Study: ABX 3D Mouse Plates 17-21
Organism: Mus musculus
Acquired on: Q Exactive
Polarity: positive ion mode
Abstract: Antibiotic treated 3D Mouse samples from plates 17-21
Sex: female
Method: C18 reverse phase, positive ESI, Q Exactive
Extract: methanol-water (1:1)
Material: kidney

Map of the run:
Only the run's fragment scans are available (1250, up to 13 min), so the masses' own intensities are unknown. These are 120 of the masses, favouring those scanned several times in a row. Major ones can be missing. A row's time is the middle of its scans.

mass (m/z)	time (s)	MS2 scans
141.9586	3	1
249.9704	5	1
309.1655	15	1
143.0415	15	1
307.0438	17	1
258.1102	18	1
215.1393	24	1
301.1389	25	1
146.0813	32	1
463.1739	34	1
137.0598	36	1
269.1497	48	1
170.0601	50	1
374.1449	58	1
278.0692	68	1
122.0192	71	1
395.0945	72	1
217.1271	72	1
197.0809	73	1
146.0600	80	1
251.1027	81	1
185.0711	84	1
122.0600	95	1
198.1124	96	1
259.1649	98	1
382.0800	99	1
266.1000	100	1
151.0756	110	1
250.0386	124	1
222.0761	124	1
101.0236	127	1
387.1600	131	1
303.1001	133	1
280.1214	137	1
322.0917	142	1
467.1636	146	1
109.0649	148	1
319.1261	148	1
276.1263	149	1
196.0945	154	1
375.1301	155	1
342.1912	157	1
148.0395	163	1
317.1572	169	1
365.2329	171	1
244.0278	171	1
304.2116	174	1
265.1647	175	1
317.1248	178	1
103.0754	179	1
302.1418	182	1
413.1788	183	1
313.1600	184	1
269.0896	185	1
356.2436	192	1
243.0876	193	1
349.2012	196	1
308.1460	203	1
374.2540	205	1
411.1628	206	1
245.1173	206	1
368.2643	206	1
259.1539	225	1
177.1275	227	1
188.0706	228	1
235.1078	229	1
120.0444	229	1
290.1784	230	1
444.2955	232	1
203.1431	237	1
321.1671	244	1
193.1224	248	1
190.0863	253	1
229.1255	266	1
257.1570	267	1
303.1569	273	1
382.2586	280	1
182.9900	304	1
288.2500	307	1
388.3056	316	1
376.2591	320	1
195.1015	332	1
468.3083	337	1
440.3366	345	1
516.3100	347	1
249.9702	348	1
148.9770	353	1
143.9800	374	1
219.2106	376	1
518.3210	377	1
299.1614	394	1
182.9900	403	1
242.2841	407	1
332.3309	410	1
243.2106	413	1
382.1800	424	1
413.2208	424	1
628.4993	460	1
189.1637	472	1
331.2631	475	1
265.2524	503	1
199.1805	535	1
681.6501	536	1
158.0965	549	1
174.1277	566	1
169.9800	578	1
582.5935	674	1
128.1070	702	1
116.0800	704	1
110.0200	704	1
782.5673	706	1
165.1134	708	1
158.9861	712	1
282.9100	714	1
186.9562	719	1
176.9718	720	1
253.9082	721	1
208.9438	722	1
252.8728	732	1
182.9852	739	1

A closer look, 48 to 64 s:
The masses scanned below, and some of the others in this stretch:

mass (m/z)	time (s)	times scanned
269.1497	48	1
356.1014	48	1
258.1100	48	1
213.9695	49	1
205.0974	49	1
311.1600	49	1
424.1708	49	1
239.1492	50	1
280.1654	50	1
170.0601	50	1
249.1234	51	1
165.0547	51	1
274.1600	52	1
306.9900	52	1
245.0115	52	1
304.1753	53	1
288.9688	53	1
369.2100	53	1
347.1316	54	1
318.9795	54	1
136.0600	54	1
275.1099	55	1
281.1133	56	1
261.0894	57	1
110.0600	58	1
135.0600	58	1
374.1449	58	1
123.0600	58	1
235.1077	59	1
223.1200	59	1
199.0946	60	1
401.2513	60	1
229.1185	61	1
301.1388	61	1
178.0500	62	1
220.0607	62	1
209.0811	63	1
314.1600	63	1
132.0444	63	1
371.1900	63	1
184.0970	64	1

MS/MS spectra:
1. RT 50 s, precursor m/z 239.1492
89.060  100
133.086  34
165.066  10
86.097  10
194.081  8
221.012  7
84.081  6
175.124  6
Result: [M+H]+ of C10H22O6; best candidate, uncertain: pentaethylene glycol, OCCOCCOCCOCCOCCO.
Peak formulas, by exact mass: 89.060 = C4H9O2+; 133.086 = C6H13O3+
Possible structures for C10H22O6 [M+H]+ (probability): 0.67 pentaethylene glycol, OCCOCCOCCOCCOCCO; 0.33 not listed

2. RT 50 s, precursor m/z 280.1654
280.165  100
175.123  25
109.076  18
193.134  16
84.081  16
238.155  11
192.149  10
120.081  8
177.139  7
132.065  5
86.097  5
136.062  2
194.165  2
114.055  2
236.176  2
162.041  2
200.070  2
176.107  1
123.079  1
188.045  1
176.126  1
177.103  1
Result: Likely formula C14H21N3O3 ([M+H]+, ion C14H22N3O3+).
Peak formulas, by exact mass: 84.081 = C5H10N+; 86.097 = C5H12N+; 109.076 = C6H9N2+; 114.055 = C5H8NO2+; 120.081 = C8H10N+; 132.065 = C5H10NO3+; 175.123 = C11H15N2+; 176.107 = C11H14NO+; 177.103 = C10H13N2O+; 177.139 = C11H17N2+; 192.149 = C11H18N3+; 193.134 = C11H17N2O+; 194.165 = C11H20N3+; 236.176 = C13H22N3O+; 238.155 = C12H20N3O2+; 280.165 = precursor

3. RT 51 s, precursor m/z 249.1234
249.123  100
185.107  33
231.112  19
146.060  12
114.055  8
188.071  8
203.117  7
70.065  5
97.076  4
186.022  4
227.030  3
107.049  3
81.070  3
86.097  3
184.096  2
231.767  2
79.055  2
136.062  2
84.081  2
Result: Ion formula C13H17N2O3+; adduct and structure open.
Peak formulas, by exact mass: 70.065 = C4H8N+; 79.055 = C6H7+; 81.070 = C6H9+; 84.081 = C5H10N+; 86.097 = C5H12N+; 97.076 = C5H9N2+; 107.049 = C7H7O+; 114.055 = C5H8NO2+; 146.060 = C9H8NO+; 184.096 = C9H14NO3+; 185.107 = C12H13N2+; 188.071 = C11H10NO2+; 231.112 = C13H15N2O2+; 249.123 = precursor

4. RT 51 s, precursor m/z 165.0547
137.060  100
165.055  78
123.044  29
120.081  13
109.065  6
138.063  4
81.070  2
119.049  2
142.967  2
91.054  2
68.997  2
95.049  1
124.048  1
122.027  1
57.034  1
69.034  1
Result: The ion is best explained as C9H9O3+.
Peak formulas, by exact mass: 109.065 = C7H9O+; 123.044 = C7H7O2+; 137.060 = C8H9O2+; 165.055 = precursor

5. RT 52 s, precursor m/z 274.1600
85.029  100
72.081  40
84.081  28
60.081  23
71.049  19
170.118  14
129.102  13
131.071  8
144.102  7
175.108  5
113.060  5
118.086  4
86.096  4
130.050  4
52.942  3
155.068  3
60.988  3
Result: Small ions: 170.118 C9H16NO2+, 144.102 C7H14NO2+, 129.102 C6H13N2O+, 85.029 C4H5O2+, 84.081 C5H10N+, 72.081 C4H10N+, 71.049 C4H7O+, 60.081 C3H10N+.

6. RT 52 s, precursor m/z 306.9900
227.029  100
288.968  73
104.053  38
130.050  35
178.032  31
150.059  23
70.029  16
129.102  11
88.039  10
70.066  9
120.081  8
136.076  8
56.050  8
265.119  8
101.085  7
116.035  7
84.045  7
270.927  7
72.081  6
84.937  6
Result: Small ions: 88.039 C3H6NO2+, 84.045 C4H6NO+, 72.081 C4H10N+, 70.066 C4H8N+, 70.029 C3H4NO+, 56.050 C3H6N+.

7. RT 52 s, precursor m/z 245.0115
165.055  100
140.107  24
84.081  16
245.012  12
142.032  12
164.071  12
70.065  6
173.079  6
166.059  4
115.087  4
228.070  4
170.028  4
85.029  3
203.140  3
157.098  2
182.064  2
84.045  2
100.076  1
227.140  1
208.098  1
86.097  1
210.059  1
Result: Losses from the precursor: SO3 to 165.055.

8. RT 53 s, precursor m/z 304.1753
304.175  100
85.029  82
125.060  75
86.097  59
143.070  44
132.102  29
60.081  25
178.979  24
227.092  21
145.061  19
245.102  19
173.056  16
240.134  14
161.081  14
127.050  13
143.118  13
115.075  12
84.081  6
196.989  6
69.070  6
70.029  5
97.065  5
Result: Level 3: CAR 7:1;O2 | C14H25NO6 | [M+H]+. Only the carbons, unsaturation and extra oxygens of the chain are known.
Peak formulas, by exact mass: 60.081 = C3H10N+; 69.070 = C5H9+; 70.029 = C3H4NO+; 84.081 = C5H10N+; 85.029 = C4H5O2+; 86.097 = C5H12N+; 97.065 = C6H9O+; 115.075 = C6H11O2+; 125.060 = C7H9O2+; 132.102 = C6H14NO2+; 143.070 = C7H11O3+; 161.081 = C7H13O4+; 227.092 = C11H15O5+; 245.102 = C11H17O6+; 304.175 = precursor

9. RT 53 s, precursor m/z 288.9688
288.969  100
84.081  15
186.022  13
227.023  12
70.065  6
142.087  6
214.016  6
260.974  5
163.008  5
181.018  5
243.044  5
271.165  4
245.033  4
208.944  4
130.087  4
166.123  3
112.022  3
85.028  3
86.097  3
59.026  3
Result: Losses from the precursor: CO to 260.974. Small ions: 86.097 C5H12N+, 85.028 C4H5O2+, 84.081 C5H10N+, 70.065 C4H8N+.

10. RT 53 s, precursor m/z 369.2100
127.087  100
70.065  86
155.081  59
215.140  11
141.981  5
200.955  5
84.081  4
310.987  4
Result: Small ions: 155.081 C7H11N2O2+, 127.087 C6H11N2O+, 70.065 C4H8N+.

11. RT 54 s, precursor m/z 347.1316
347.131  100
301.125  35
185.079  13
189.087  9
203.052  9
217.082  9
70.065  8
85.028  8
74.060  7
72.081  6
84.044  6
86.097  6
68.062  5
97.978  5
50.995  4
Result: Losses from the precursor: CH2O2 to 301.125, C6H10O5 to 185.079. Small ions: 86.097 C5H12N+, 85.028 C4H5O2+, 84.044 C4H6NO+, 74.060 C3H8NO+, 72.081 C4H10N+, 70.065 C4H8N+.

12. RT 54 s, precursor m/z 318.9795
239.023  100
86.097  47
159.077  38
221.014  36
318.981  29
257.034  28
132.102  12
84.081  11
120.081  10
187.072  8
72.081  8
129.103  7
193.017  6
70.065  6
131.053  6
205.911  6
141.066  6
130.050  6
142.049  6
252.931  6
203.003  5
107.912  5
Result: Losses from the precursor: SO3 to 239.023. Small ions: 86.097 C5H12N+, 84.081 C5H10N+, 72.081 C4H10N+, 70.065 C4H8N+.

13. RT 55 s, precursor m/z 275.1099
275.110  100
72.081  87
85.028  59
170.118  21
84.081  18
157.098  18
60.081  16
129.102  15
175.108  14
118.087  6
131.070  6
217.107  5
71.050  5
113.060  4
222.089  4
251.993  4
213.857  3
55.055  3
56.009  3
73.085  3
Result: Small ions: 131.070 C6H11O3+, 129.102 C6H13N2O+, 118.087 C5H12NO2+, 85.028 C4H5O2+, 84.081 C5H10N+, 72.081 C4H10N+, 71.050 C4H7O+, 60.081 C3H10N+. Ranked ion formulas (unconfirmed): C8H15N6O5+, score 0.38.

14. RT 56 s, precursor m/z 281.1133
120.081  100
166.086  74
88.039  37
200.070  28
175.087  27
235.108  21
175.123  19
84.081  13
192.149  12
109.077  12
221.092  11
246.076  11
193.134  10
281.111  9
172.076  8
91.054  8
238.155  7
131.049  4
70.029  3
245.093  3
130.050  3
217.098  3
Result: C13H16N2O5, seen as [M+H]+. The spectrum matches Asp-Phe, NC(CC(=O)O)C(=O)NC(Cc1ccccc1)C(=O)O (MSI level 2). A positional isomer or stereoisomer could give the same spectrum. Belongs to Carboxylic acids and derivatives.
Peak formulas, by exact mass: 70.029 = C3H4NO+; 88.039 = C3H6NO2+; 91.054 = C7H7+ benzyl/tropylium; 120.081 = C8H10N+ phenylalanine immonium; 131.049 = C9H7O+; 166.086 = C9H12NO2+; 172.076 = C11H10NO+; 175.087 = C10H11N2O+; 200.070 = C12H10NO2+; 217.098 = C12H13N2O2+; 221.092 = C11H13N2O3+; 235.108 = C12H15N2O3+; 245.093 = C13H13N2O3+; 246.076 = C13H12NO4+; 281.111 = precursor

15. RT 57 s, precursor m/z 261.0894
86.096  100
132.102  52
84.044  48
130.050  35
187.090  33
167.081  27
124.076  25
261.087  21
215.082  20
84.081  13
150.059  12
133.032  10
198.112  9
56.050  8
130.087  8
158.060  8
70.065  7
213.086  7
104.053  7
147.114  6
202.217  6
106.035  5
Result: Best ion formula, uncertain: C10H17N2O4S+. Likely class: Carboxylic acids and derivatives.
Peak formulas, by exact mass: 56.050 = C3H6N+; 70.065 = C4H8N+; 84.044 = C4H6NO+; 84.081 = C5H10N+; 86.096 = C5H12N+; 104.053 = C4H10NS+; 124.076 = C7H10NO+; 130.050 = C5H8NO3+; 130.087 = C6H12NO2+; 132.102 = C6H14NO2+; 133.032 = C5H9O2S+; 147.114 = C6H15N2O2+; 150.059 = C5H12NO2S+; 158.060 = C10H8NO+; 167.081 = C8H11N2O2+; 187.090 = C8H15N2OS+; 198.112 = C10H16NO3+; 213.086 = C9H13N2O4+

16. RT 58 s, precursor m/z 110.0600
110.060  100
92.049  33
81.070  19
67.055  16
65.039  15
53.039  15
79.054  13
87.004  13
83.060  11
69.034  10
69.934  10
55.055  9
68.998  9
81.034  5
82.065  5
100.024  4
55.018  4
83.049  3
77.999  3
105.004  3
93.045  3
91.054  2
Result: Ion formula C6H8NO+; adduct and structure open.
Peak formulas, by exact mass: 53.039 = C4H5+; 55.018 = C3H3O+; 55.055 = C4H7+; 65.039 = C5H5+; 67.055 = C5H7+; 69.034 = C4H5O+; 81.034 = C5H5O+; 82.065 = C5H8N+; 83.049 = C5H7O+; 92.049 = C6H6N+; 110.060 = precursor

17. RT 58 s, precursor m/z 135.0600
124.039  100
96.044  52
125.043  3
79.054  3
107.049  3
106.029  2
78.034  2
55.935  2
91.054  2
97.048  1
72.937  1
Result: Not annotated.

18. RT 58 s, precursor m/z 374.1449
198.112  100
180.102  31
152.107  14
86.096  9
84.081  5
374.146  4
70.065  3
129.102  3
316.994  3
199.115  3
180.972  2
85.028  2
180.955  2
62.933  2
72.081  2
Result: Likely formula C16H23NO9 ([M+H]+, ion C16H24NO9+).
Peak formulas, by exact mass: 84.081 = C5H10N+; 86.096 = C5H12N+; 152.107 = C9H14NO+; 180.102 = C10H14NO2+; 198.112 = C10H16NO3+; 374.146 = precursor

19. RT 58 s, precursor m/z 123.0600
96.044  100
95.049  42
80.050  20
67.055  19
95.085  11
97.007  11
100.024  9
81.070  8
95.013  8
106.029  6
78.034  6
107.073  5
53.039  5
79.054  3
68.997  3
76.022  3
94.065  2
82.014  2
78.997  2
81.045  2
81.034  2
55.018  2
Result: No confident match or formula.

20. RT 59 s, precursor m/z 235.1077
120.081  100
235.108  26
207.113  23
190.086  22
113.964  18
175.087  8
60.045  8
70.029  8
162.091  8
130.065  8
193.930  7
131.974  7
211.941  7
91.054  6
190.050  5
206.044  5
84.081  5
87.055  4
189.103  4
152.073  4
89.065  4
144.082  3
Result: Best ion formula, uncertain: C12H15N2O3+. The call may need more than this one scan.
Peak formulas, by exact mass: 60.045 = C2H6NO+; 70.029 = C3H4NO+; 84.081 = C5H10N+; 91.054 = C7H7+; 120.081 = C8H10N+; 130.065 = C9H8N+; 162.091 = C10H12NO+; 175.087 = C10H11N2O+; 190.050 = C10H8NO3+; 190.086 = C11H12NO2+; 207.113 = C11H15N2O2+; 235.108 = precursor

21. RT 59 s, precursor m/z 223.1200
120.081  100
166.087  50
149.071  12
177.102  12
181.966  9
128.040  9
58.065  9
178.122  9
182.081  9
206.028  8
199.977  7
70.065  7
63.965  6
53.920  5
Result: Small ions: 120.081 C8H10N+, 70.065 C4H8N+, 58.065 C3H8N+. Ranked ion formulas (unconfirmed): C10H15N4O2+, score 0.11.

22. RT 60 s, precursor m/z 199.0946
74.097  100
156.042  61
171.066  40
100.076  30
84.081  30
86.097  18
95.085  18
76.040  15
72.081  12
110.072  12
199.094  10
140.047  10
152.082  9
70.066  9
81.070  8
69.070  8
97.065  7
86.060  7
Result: Small ions: 152.082 C7H10N3O+, 97.065 C6H9O+, 95.085 C7H11+, 76.040 C2H6NO2+, 70.066 C4H8N+, 69.070 C5H9+.

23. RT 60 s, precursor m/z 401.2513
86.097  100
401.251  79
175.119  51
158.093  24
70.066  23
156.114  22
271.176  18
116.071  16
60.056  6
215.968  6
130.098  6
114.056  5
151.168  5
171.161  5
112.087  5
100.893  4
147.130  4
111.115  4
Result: Best ion formula, uncertain: C17H33N6O5+.
Peak formulas, by exact mass: 70.066 = C4H8N+; 86.097 = C5H12N+; 112.087 = C5H10N3+; 114.056 = C5H8NO2+; 116.071 = C5H10NO2+; 130.098 = C5H12N3O+; 156.114 = C7H14N3O+; 175.119 = C6H15N4O2+; 271.176 = C12H23N4O3+; 401.251 = precursor

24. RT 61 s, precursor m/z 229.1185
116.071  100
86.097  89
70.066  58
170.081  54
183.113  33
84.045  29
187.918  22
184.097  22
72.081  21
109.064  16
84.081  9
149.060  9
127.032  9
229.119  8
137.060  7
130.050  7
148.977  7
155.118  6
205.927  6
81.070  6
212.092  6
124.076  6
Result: Likely formula C10H16N2O4 ([M+H]+, ion C10H17N2O4+).
Peak formulas, by exact mass: 70.066 = C4H8N+; 72.081 = C4H10N+; 81.070 = C6H9+; 84.045 = C4H6NO+; 84.081 = C5H10N+; 86.097 = C5H12N+; 109.064 = C7H9O+; 116.071 = C5H10NO2+; 124.076 = C7H10NO+; 130.050 = C5H8NO3+; 137.060 = C8H9O2+; 149.060 = C9H9O2+; 155.118 = C8H15N2O+; 170.081 = C8H12NO3+; 183.113 = C9H15N2O2+; 184.097 = C9H14NO3+; 212.092 = C10H14NO4+; 229.119 = precursor

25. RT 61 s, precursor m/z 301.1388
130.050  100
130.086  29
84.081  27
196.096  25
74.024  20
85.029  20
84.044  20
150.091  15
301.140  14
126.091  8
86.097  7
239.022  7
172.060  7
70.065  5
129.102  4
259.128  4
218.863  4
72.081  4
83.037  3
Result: Likely formula C13H20N2O6 ([M+H]+, ion C13H21N2O6+). Likely class: Carboxylic acids and derivatives.
Peak formulas, by exact mass: 70.065 = C4H8N+; 74.024 = C2H4NO2+; 84.044 = C4H6NO+; 84.081 = C5H10N+; 85.029 = C4H5O2+; 86.097 = C5H12N+; 126.091 = C7H12NO+; 129.102 = C6H13N2O+; 130.050 = C5H8NO3+; 130.086 = C6H12NO2+; 150.091 = C9H12NO+; 172.060 = C7H10NO4+; 196.096 = C10H14NO3+; 259.128 = C11H19N2O5+; 301.140 = precursor

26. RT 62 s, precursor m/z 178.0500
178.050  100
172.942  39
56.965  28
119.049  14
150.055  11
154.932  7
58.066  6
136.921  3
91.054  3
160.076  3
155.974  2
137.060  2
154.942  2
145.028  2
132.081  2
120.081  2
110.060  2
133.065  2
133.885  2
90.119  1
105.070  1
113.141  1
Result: Best ion formula, uncertain: C9H8NO3+. The call may need more than this one scan.

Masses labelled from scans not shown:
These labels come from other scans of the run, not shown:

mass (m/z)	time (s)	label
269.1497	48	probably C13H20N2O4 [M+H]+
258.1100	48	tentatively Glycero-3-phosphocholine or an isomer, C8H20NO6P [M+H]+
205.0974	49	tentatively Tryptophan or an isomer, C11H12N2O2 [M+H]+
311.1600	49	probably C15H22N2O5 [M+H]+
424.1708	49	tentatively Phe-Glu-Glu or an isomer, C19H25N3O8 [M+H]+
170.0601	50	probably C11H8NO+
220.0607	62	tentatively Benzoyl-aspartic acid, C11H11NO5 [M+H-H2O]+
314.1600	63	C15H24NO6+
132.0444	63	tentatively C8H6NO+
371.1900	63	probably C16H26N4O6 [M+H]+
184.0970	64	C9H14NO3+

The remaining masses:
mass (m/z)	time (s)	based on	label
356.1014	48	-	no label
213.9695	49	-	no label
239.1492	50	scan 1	tentatively pentaethylene glycol, C10H22O6 [M+H]+, usually a lab contaminant
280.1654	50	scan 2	probably C14H21N3O3 [M+H]+
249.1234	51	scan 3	C13H17N2O3+
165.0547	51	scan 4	C9H9O3+
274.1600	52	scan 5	no label
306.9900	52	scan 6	no label
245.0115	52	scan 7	no label
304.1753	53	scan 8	CAR 7:1;O2, C14H25NO6 [M+H]+
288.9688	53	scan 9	no label
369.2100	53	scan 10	no label
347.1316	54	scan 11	no label
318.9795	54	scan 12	no label
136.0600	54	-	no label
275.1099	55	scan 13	no label
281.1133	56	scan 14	putatively Asp-Phe, C13H16N2O5 [M+H]+
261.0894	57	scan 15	tentatively C10H17N2O4S+
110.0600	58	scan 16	C6H8NO+
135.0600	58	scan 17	no label
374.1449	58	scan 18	probably C16H23NO9 [M+H]+
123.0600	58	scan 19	no label
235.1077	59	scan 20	tentatively C12H15N2O3+
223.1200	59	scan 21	no label
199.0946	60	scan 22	no label
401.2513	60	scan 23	tentatively C17H33N6O5+
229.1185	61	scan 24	probably C10H16N2O4 [M+H]+
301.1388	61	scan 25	probably C13H20N2O6 [M+H]+
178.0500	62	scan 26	tentatively C9H8NO3+
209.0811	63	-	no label